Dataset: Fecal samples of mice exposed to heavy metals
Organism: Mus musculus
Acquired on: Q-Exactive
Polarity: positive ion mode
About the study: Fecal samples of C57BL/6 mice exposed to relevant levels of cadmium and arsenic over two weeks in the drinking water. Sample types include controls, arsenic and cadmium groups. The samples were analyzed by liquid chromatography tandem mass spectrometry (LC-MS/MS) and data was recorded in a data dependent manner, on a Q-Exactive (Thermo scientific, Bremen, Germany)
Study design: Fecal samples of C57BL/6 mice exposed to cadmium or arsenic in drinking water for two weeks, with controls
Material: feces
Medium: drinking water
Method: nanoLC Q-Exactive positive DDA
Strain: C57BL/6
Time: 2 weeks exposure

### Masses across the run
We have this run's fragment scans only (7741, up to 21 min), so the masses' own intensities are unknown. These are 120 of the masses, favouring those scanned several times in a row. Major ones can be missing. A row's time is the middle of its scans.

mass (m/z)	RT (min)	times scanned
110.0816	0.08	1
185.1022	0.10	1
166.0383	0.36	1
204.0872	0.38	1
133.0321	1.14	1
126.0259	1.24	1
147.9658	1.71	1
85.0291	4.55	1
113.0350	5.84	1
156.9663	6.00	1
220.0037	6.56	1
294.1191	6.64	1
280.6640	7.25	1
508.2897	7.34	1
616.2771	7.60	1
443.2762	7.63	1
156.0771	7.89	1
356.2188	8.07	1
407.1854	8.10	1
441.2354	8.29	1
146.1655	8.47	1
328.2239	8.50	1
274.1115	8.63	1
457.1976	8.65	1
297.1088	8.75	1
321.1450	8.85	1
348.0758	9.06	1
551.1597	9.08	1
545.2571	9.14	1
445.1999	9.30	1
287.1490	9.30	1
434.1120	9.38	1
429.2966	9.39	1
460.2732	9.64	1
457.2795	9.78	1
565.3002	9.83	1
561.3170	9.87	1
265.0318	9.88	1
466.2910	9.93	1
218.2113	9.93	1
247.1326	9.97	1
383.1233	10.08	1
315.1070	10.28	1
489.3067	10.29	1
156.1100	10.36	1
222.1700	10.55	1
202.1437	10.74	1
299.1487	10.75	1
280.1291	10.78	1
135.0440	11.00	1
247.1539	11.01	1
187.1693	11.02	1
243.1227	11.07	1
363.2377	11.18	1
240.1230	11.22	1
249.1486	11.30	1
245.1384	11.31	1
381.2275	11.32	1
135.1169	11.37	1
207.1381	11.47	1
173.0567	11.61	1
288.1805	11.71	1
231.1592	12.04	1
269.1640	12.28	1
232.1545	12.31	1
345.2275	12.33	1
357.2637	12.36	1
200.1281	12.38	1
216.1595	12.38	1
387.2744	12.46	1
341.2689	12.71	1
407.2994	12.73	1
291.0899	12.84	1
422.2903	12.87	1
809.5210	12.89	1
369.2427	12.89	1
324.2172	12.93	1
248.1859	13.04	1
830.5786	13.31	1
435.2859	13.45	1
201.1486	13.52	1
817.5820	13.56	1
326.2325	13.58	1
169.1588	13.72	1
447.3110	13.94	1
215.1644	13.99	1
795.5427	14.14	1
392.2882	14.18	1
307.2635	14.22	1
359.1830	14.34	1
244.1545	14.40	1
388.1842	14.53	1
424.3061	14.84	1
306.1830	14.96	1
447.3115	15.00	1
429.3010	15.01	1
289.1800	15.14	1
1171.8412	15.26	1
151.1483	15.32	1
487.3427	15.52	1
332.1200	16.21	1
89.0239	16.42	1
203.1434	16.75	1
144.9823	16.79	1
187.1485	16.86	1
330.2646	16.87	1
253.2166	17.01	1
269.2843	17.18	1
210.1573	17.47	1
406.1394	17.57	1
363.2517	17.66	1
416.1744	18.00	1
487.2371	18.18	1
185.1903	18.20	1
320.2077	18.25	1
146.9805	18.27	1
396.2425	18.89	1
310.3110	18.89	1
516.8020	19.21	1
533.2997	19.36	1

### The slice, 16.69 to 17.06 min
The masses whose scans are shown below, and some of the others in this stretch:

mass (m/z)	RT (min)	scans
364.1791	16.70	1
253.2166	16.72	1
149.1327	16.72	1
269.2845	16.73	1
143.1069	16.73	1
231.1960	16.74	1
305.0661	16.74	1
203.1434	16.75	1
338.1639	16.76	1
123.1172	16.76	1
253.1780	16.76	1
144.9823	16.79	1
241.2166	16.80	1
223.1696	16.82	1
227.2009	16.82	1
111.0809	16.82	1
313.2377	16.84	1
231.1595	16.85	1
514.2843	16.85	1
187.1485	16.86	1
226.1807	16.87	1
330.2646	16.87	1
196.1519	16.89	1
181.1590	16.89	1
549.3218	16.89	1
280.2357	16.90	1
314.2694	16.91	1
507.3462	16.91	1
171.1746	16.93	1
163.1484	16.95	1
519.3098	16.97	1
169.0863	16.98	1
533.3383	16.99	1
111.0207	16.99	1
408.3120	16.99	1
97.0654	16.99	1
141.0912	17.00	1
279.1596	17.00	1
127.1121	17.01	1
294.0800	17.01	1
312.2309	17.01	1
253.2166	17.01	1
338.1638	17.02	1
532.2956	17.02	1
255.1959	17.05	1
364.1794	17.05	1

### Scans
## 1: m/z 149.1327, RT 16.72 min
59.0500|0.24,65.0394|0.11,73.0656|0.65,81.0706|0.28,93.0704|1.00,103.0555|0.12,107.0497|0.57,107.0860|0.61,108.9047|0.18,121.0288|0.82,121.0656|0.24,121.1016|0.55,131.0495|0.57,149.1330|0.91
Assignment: The ion is C11H17+.

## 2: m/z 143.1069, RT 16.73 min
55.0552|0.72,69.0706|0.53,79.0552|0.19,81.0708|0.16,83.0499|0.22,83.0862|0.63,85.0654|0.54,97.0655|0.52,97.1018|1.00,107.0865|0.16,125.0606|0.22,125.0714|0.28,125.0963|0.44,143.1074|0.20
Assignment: Likely formula C8H14O2 ([M+H]+, ion C8H15O2+).
Assigned peaks:
  55.0552 C4H7+ loss of C4H8O2
  69.0706 C5H9+ loss of C3H6O2
  79.0552 C6H7+
  81.0708 C6H9+ loss of C2H6O2
  83.0499 C5H7O+ loss of C3H8O
  83.0862 C6H11+ loss of C2H4O2
  85.0654 C5H9O+ loss of C3H6O
  97.0655 C6H9O+ loss of C2H6O
  97.1018 C7H13+ loss of CH2O2
  107.0865 C8H11+ loss of 2 H2O
  125.0963 C8H13O+ loss of H2O
  143.1074 precursor

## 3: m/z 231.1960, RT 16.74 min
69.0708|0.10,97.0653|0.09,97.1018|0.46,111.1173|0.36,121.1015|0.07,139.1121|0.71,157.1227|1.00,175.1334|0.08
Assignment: Likely formula C13H26O3 ([M+H]+, ion C13H27O3+).
Assigned peaks:
  69.0708 C5H9+
  97.0653 C6H9O+
  97.1018 C7H13+
  111.1173 C8H15+
  121.1015 C9H13+
  157.1227 C9H17O2+ loss of C4H10O
  175.1334 C9H19O3+ loss of C4H8

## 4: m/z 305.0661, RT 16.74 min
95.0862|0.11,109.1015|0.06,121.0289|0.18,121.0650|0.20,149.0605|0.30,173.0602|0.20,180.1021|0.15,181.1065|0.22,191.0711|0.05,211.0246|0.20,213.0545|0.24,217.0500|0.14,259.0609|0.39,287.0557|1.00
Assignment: Likely formula C15H12O7 ([M+H]+, ion C15H13O7+).
Assigned peaks:
  121.0289 C7H5O2+
  121.0650 C8H9O+
  149.0605 C9H9O2+
  173.0602 C11H9O2+
  191.0711 C11H11O3+
  211.0246 C9H7O6+ loss of C6H6O
  213.0545 C13H9O3+ loss of C2H4O4
  217.0500 C12H9O4+ loss of C3H4O3
  259.0609 C14H11O5+ loss of CH2O2
  287.0557 C15H11O6+ loss of H2O

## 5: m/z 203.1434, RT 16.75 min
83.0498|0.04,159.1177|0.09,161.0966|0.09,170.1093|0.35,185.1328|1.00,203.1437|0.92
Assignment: The ion is C14H19O+.
Assigned peaks:
  83.0498 C5H7O+
  159.1177 C12H15+ loss of C2H4O
  161.0966 C11H13O+ loss of C3H6
  170.1093 C13H14+•
  185.1328 C14H17+ loss of H2O
  203.1437 precursor

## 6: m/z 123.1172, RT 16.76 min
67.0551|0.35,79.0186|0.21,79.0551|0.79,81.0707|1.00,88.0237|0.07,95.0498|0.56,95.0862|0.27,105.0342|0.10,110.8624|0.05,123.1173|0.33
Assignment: Tentative composition C9H15+. This scan alone may not settle the call.
Assigned peaks:
  67.0551 C5H7+ loss of C4H8
  79.0551 C6H7+ loss of C3H8
  81.0707 C6H9+ loss of C3H6
  95.0862 C7H11+ loss of C2H4
  123.1173 precursor

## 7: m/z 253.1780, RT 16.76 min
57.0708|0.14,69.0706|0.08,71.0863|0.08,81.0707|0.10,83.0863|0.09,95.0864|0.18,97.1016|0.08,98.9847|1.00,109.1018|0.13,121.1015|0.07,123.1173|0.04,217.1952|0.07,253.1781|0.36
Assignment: Tentative composition C13H26NaO3+.

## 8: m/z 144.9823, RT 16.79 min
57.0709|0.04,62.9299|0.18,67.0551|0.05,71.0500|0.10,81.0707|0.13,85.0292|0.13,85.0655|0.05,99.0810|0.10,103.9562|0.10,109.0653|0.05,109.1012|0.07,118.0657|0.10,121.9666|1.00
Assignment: Unassigned.

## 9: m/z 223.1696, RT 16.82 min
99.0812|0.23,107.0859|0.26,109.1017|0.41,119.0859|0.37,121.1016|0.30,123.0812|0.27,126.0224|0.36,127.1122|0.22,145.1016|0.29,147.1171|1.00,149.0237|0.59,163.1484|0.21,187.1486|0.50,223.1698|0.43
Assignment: Likely formula C14H22O2 ([M+H]+, ion C14H23O2+).
Assigned peaks:
  99.0812 C6H11O+
  107.0859 C8H11+
  109.1017 C8H13+
  119.0859 C9H11+
  121.1016 C9H13+
  123.0812 C8H11O+
  127.1122 C8H15O+ loss of C6H8O
  145.1016 C11H13+
  147.1171 C11H15+ loss of C3H8O2
  163.1484 C12H19+ loss of C2H4O2
  187.1486 C14H19+ loss of 2 H2O
  223.1698 precursor

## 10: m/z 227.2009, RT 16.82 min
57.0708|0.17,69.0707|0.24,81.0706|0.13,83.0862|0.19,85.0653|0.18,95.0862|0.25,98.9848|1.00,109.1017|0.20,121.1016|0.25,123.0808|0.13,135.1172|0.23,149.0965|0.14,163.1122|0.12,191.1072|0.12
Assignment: Likely formula C14H26O2 ([M+H]+, ion C14H27O2+).
Assigned peaks:
  57.0708 C4H9+
  69.0707 C5H9+
  81.0706 C6H9+
  83.0862 C6H11+
  85.0653 C5H9O+
  95.0862 C7H11+
  109.1017 C8H13+
  121.1016 C9H13+
  123.0808 C8H11O+

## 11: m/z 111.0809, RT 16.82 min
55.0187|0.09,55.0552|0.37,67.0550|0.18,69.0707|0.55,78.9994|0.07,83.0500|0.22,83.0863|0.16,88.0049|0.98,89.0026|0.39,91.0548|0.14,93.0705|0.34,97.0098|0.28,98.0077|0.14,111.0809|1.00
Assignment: The ion is C7H11O+. This scan alone may not settle the call.

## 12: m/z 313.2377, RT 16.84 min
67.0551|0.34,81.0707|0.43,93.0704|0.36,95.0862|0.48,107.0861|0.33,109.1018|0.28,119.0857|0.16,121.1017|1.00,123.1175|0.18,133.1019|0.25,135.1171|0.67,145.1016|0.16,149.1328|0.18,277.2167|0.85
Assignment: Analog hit: FA 18:2;O3 | [M+H-H2O]+ | delta +2.0157 | +H2. That gives C18H33O4+. Reads as two more hydrogens (a reduced form). The scaffold is a hypothesis.
Assigned peaks:
  67.0551 C5H7+
  81.0707 C6H9+
  93.0704 C7H9+
  95.0862 C7H11+
  107.0861 C8H11+
  109.1018 C8H13+
  119.0857 C9H11+
  121.1017 C9H13+
  123.1175 C9H15+
  133.1019 C10H13+
  135.1171 C10H15+
  145.1016 C11H13+
  149.1328 C11H17+
  277.2167 C18H29O2+ loss of 2 H2O

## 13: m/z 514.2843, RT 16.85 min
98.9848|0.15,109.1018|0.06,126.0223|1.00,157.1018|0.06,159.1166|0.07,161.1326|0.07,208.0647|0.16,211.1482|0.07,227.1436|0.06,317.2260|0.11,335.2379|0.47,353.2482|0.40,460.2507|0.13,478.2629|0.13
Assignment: Likely formula C26H43NO7S ([M+H]+, ion C26H44NO7S+).
Assigned peaks:
  109.1018 C8H13+
  126.0223 C2H8NO3S+
  157.1018 C12H13+
  159.1166 C12H15+
  161.1326 C12H17+
  208.0647 C7H14NO4S+
  211.1482 C16H19+
  227.1436 C16H19O+
  317.2260 C24H29+
  335.2379 C24H31O+
  353.2482 C24H33O2+
  478.2629 C26H40NO5S+ loss of 2 H2O
Chance of each structure for C26H43NO7S [M+H]+:
  7-oxo-taurodeoxycholate, CC(CCC(=O)NCCS(=O)(=O)O)C1CCC2C3C(=O)CC4CC(O)CCC4(C)C3CC(O)C12C 0.07
  CC(CCC(=O)NCCS(=O)(=O)O)C1CCC2C3C(=O)C(O)C4CC(O)CCC4(C)C3CCC12C (in silico) 0.06
  none of these 0.87

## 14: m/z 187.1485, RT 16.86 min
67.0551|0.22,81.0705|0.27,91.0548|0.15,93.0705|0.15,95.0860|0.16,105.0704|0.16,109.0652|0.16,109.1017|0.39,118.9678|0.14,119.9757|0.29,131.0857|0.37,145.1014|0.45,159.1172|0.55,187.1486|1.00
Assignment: The ion is C14H19+.
Assigned peaks:
  67.0551 C5H7+
  81.0705 C6H9+
  91.0548 C7H7+ loss of C7H12
  93.0705 C7H9+ loss of C7H10
  95.0860 C7H11+ loss of C7H8
  105.0704 C8H9+ loss of C6H10
  109.1017 C8H13+ loss of C6H6
  131.0857 C10H11+ loss of C4H8
  145.1014 C11H13+ loss of C3H6
  159.1172 C12H15+ loss of C2H4
  187.1486 precursor

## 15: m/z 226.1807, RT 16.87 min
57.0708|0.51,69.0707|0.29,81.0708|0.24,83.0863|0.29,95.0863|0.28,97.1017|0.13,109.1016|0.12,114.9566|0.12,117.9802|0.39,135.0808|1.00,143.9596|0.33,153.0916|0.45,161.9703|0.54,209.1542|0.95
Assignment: Likely formula C13H20O2 ([M+NH4]+, ion C13H24NO2+).
Assigned peaks:
  57.0708 C4H9+
  69.0707 C5H9+
  81.0708 C6H9+
  83.0863 C6H11+
  95.0863 C7H11+
  97.1017 C7H13+
  109.1016 C8H13+
  153.0916 C9H13O2+ loss of C4H11N
  209.1542 C13H21O2+ loss of NH3

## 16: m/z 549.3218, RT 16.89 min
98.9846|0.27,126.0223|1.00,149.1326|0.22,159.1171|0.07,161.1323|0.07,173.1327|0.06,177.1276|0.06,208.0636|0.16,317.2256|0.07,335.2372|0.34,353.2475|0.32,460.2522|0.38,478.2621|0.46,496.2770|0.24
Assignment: Tentative composition C26H49N2O8S+. Another ion of the same compound would help confirm this.
Assigned peaks:
  126.0223 C2H8NO3S+
  149.1326 C11H17+
  159.1171 C12H15+
  161.1323 C12H17+
  173.1327 C13H17+
  177.1276 C12H17O+
  317.2256 C16H33N2O2S+
  460.2522 C26H38NO4S+
  478.2621 C26H40NO5S+
  496.2770 C26H42NO6S+ loss of 2 H2O + NH3

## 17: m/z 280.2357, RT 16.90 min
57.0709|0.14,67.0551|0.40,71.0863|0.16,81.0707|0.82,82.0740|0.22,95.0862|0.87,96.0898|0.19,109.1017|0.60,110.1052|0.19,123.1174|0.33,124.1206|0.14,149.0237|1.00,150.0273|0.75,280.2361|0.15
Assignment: The ion is C18H31O2+. The selected precursor is its M+1 isotope peak.

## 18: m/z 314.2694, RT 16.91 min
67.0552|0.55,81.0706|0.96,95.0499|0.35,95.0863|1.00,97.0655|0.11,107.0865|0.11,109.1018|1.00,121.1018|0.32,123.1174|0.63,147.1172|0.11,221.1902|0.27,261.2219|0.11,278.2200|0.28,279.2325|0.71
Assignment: A weak lead: FA 18:2;O, C18H32O3, [M+NH4]+.
Assigned peaks:
  67.0552 C5H7+
  81.0706 C6H9+
  95.0499 C6H7O+
  95.0863 C7H11+
  97.0655 C6H9O+
  107.0865 C8H11+
  109.1018 C8H13+
  121.1018 C9H13+
  123.1174 C9H15+
  147.1172 C11H15+
  221.1902 C15H25O+
  261.2219 C18H29O+ loss of 2 H2O + NH3
  279.2325 C18H31O2+ loss of H2O + NH3

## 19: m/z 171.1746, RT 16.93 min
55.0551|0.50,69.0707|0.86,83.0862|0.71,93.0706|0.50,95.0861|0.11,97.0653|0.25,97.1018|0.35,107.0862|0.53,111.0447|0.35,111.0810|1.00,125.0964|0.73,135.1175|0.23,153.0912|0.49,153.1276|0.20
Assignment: Likely formula C11H22O ([M+H]+, ion C11H23O+). Much of the strong signal is not assigned to this ion.

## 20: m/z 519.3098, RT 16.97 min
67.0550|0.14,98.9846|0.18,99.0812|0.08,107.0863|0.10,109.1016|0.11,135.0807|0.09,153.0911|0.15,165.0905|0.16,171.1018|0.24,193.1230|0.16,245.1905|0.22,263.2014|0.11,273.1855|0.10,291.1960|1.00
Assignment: Low-mass fragments fit 109.1016 C8H13+, 107.0863 C8H11+, 99.0812 C6H11O+, 67.0550 C5H7+. Tentative formulas, best first: C26H48O8P+ 0.28.

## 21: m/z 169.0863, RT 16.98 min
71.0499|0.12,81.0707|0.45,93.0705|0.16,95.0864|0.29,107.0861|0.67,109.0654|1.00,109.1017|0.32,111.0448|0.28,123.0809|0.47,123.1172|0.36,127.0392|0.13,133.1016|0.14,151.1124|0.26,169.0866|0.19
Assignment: Likely formula C9H12O3 ([M+H]+, ion C9H13O3+).
Assigned peaks:
  71.0499 C4H7O+ loss of C5H6O2
  81.0707 C6H9+ loss of C3H4O3
  93.0705 C7H9+ loss of C2H4O3
  95.0864 C7H11+ loss of C2H2O3
  107.0861 C8H11+ loss of CH2O3
  109.0654 C7H9O+ loss of C2H4O2
  111.0448 C6H7O2+ loss of C3H6O
  123.0809 C8H11O+ loss of CH2O2
  127.0392 C6H7O3+ loss of C3H6
  169.0866 precursor

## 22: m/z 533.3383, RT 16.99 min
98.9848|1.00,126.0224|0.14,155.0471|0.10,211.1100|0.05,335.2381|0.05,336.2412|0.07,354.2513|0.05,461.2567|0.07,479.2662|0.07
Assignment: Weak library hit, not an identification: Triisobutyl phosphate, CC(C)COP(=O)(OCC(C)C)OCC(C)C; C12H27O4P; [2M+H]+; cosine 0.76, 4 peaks.

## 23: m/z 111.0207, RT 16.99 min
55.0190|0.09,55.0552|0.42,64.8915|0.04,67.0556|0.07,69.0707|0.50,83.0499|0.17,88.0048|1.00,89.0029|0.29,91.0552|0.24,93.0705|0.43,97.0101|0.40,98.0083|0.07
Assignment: Low-mass fragments fit 55.0190 C3H3O+.

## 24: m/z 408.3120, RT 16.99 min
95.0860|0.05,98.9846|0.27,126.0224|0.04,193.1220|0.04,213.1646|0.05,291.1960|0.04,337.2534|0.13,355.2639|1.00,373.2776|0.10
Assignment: Tentatively 7alpha-hydroxy-3-oxo-5beta-cholan-24-oate, CC(CCC(=O)O)C1CCC2C3C(O)CC4CC(=O)CCC4(C)C3CCC12C or a related isomer (C24H38O4, [M+NH4]+).
Assigned peaks:
  95.0860 C7H11+
  193.1220 C12H17O2+
  213.1646 C16H21+
  291.1960 C18H27O3+
  337.2534 C24H33O+
  355.2639 C24H35O2+ loss of 2 H2O + NH3
  373.2776 C24H37O3+ loss of H2O + NH3

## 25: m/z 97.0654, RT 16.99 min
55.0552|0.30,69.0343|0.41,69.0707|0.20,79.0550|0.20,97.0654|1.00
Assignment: The ion is C6H9O+.
Assigned peaks:
  55.0552 C4H7+ loss of C2H2O
  69.0343 C4H5O+ loss of C2H4
  69.0707 C5H9+ loss of CO
  79.0550 C6H7+ loss of H2O
  97.0654 precursor

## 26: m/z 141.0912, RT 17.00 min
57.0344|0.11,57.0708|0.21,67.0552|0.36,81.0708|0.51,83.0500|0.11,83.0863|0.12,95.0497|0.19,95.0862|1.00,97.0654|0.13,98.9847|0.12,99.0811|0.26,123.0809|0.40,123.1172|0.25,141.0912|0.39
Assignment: Likely formula C8H12O2 ([M+H]+, ion C8H13O2+).
Assigned peaks:
  57.0344 C3H5O+ loss of C5H8O
  57.0708 C4H9+ loss of C4H4O2
  67.0552 C5H7+ loss of C3H6O2
  81.0708 C6H9+ loss of C2H4O2
  83.0500 C5H7O+ loss of C3H6O
  83.0863 C6H11+ loss of C2H2O2
  95.0497 C6H7O+ loss of C2H6O
  95.0862 C7H11+ loss of CH2O2
  97.0654 C6H9O+ loss of C2H4O
  99.0811 C6H11O+ loss of C2H2O
  123.0809 C8H11O+ loss of H2O
  141.0912 precursor

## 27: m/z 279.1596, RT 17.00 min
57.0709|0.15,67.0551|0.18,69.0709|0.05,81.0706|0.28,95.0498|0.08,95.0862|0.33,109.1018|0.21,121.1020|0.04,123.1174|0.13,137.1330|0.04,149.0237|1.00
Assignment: Formula C16H22O4, ion [M+H]+. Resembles Dibutyl phthalate (CCCCOC(=O)c1ccccc1C(=O)OCCCC) but not peak for peak; possibly an isomer.
Assigned peaks:
  67.0551 C5H7+
  69.0709 C5H9+
  81.0706 C6H9+
  95.0862 C7H11+
  109.1018 C8H13+
  121.1020 C9H13+
  123.1174 C9H15+
  137.1330 C10H17+
  149.0237 C8H5O3+

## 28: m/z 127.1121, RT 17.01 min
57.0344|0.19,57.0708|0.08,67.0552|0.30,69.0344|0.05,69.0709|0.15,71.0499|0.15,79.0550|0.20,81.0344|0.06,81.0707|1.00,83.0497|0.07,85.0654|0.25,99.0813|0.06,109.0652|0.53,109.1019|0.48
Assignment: Likely formula C8H14O ([M+H]+, ion C8H15O+).
Assigned peaks:
  57.0344 C3H5O+ loss of C5H10
  57.0708 C4H9+ loss of C4H6O
  67.0552 C5H7+ loss of C3H8O
  69.0344 C4H5O+ loss of C4H10
  69.0709 C5H9+ loss of C3H6O
  71.0499 C4H7O+ loss of C4H8
  79.0550 C6H7+
  81.0707 C6H9+ loss of C2H6O
  83.0497 C5H7O+ loss of C3H8
  85.0654 C5H9O+ loss of C3H6
  99.0813 C6H11O+ loss of C2H4
  109.1019 C8H13+ loss of H2O

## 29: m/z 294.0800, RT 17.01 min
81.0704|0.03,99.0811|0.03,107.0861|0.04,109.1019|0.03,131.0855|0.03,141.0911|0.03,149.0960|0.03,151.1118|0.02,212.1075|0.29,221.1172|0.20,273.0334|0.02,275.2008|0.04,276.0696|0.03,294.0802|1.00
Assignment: Losses from the precursor: H2O to 276.0696. Low-mass fragments fit 131.0855 C10H11+, 109.1019 C8H13+, 107.0861 C8H11+, 99.0811 C6H11O+, 81.0704 C6H9+.

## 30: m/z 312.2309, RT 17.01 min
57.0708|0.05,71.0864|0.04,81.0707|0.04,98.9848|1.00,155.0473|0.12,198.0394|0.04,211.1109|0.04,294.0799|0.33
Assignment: Tentative composition C14H35NO4P+. Likely class: Organic phosphoric acids and derivatives.
Assigned peaks:
  57.0708 C4H9+
  71.0864 C5H11+
  81.0707 C6H9+
  98.9848 H4O4P+
  155.0473 C4H12O4P+
  211.1109 C8H20O4P+
Chance of each structure for C14H31O4P [M+NH4]+:
  dibutyl hexyl phosphate, CCCCCCOP(=O)(OCCCC)OCCCC 0.11
  butyl ethyl octyl phosphate, CCCCCCCCOP(=O)(OCC)OCCCC 0.04
  none of these 0.85

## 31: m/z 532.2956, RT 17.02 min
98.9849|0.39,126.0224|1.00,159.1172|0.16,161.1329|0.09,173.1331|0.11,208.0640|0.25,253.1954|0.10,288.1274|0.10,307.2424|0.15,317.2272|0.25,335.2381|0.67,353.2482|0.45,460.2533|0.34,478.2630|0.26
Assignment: Likely formula C26H45NO8S ([M+H]+, ion C26H46NO8S+).
Assigned peaks:
  126.0224 C2H8NO3S+
  159.1172 C12H15+
  161.1329 C12H17+
  173.1331 C13H17+
  208.0640 C7H14NO4S+
  253.1954 C19H25+
  288.1274 C13H22NO4S+
  307.2424 C23H31+
  317.2272 C24H29+
  335.2381 C24H31O+
  353.2482 C24H33O2+
  460.2533 C26H38NO4S+
  478.2630 C26H40NO5S+ loss of 3 H2O
Chance of each structure for C26H45NO8S [M+H]+:
  CC(CCC(=O)NCCS(=O)(=O)O)C1CCC2(O)C3C(O)CC4CC(O)CC(O)C4(C)C3CCC12C 0.04
  CC(CCC(=O)NCCS(=O)(=O)O)C1CCC2C3C(O)C(O)C4CC(O)CCC4(C)C3CC(O)C12C (in silico) 0.03
  CC(CCC(=O)NCCS(=O)(=O)O)C1C(O)CC2C3C(O)C(O)C4CC(O)CCC4(C)C3CCC21C (in silico) 0.03
  none of these 0.90

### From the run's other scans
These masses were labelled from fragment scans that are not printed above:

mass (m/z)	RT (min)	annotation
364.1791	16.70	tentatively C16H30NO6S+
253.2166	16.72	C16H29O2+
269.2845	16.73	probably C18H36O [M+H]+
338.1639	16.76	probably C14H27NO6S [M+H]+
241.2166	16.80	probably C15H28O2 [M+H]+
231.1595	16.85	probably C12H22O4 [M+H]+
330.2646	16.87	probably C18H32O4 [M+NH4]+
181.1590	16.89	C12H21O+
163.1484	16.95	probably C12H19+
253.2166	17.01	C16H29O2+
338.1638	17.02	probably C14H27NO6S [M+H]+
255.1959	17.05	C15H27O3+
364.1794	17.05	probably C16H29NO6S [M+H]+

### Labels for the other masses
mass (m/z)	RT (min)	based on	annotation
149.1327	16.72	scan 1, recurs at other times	probably C11H17+ (perhaps background, or a peak's tail)
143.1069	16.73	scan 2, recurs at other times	probably C8H14O2 [M+H]+ (perhaps background, or a peak's tail)
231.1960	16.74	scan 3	probably C13H26O3 [M+H]+
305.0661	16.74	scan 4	probably C15H12O7 [M+H]+
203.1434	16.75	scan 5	C14H19O+
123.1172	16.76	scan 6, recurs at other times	tentatively C9H15+ (perhaps background, or a peak's tail)
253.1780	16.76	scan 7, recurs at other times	tentatively C13H26NaO3+ (perhaps background, or a peak's tail)
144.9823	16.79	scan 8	unassigned
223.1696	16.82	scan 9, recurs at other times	probably C14H22O2 [M+H]+ (perhaps background, or a peak's tail)
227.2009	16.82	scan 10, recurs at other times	probably C14H26O2 [M+H]+ (perhaps background, or a peak's tail)
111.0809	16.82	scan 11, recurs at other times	probably C7H11O+ (perhaps background, or a peak's tail)
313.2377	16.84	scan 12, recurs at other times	C18H33O4+ (perhaps background, or a peak's tail)
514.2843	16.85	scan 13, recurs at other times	probably C26H43NO7S [M+H]+ (perhaps background, or a peak's tail)
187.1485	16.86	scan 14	C14H19+
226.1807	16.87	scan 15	probably C13H20O2 [M+NH4]+
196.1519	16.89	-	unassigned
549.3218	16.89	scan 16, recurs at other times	tentatively C26H49N2O8S+ (perhaps background, or a peak's tail)
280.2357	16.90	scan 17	perhaps an isotope peak of C18H31O2+
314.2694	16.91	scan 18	tentatively FA 18:2;O, C18H32O3 [M+NH4]+
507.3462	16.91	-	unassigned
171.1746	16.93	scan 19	probably C11H22O [M+H]+ (the spectrum may be mixed)
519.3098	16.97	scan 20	unassigned
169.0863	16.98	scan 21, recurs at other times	probably C9H12O3 [M+H]+ (perhaps background, or a peak's tail)
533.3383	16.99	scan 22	unassigned
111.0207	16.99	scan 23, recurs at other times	unassigned (perhaps background, or a peak's tail)
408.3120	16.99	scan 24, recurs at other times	tentatively 7alpha-hydroxy-3-oxo-5beta-cholan-24-oate or an isomer, C24H38O4 [M+NH4]+ (perhaps background, or a peak's tail)
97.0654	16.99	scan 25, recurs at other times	C6H9O+ (perhaps background, or a peak's tail)
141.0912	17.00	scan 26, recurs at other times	probably C8H12O2 [M+H]+ (perhaps background, or a peak's tail)
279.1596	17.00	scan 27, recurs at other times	tentatively Dibutyl phthalate or an isomer, C16H22O4 [M+H]+, usually a lab contaminant (perhaps background, or a peak's tail)
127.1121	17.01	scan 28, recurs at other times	probably C8H14O [M+H]+ (perhaps background, or a peak's tail)
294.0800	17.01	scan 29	unassigned
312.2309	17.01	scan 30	tentatively C14H35NO4P+
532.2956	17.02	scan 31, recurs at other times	probably C26H45NO8S [M+H]+ (perhaps background, or a peak's tail)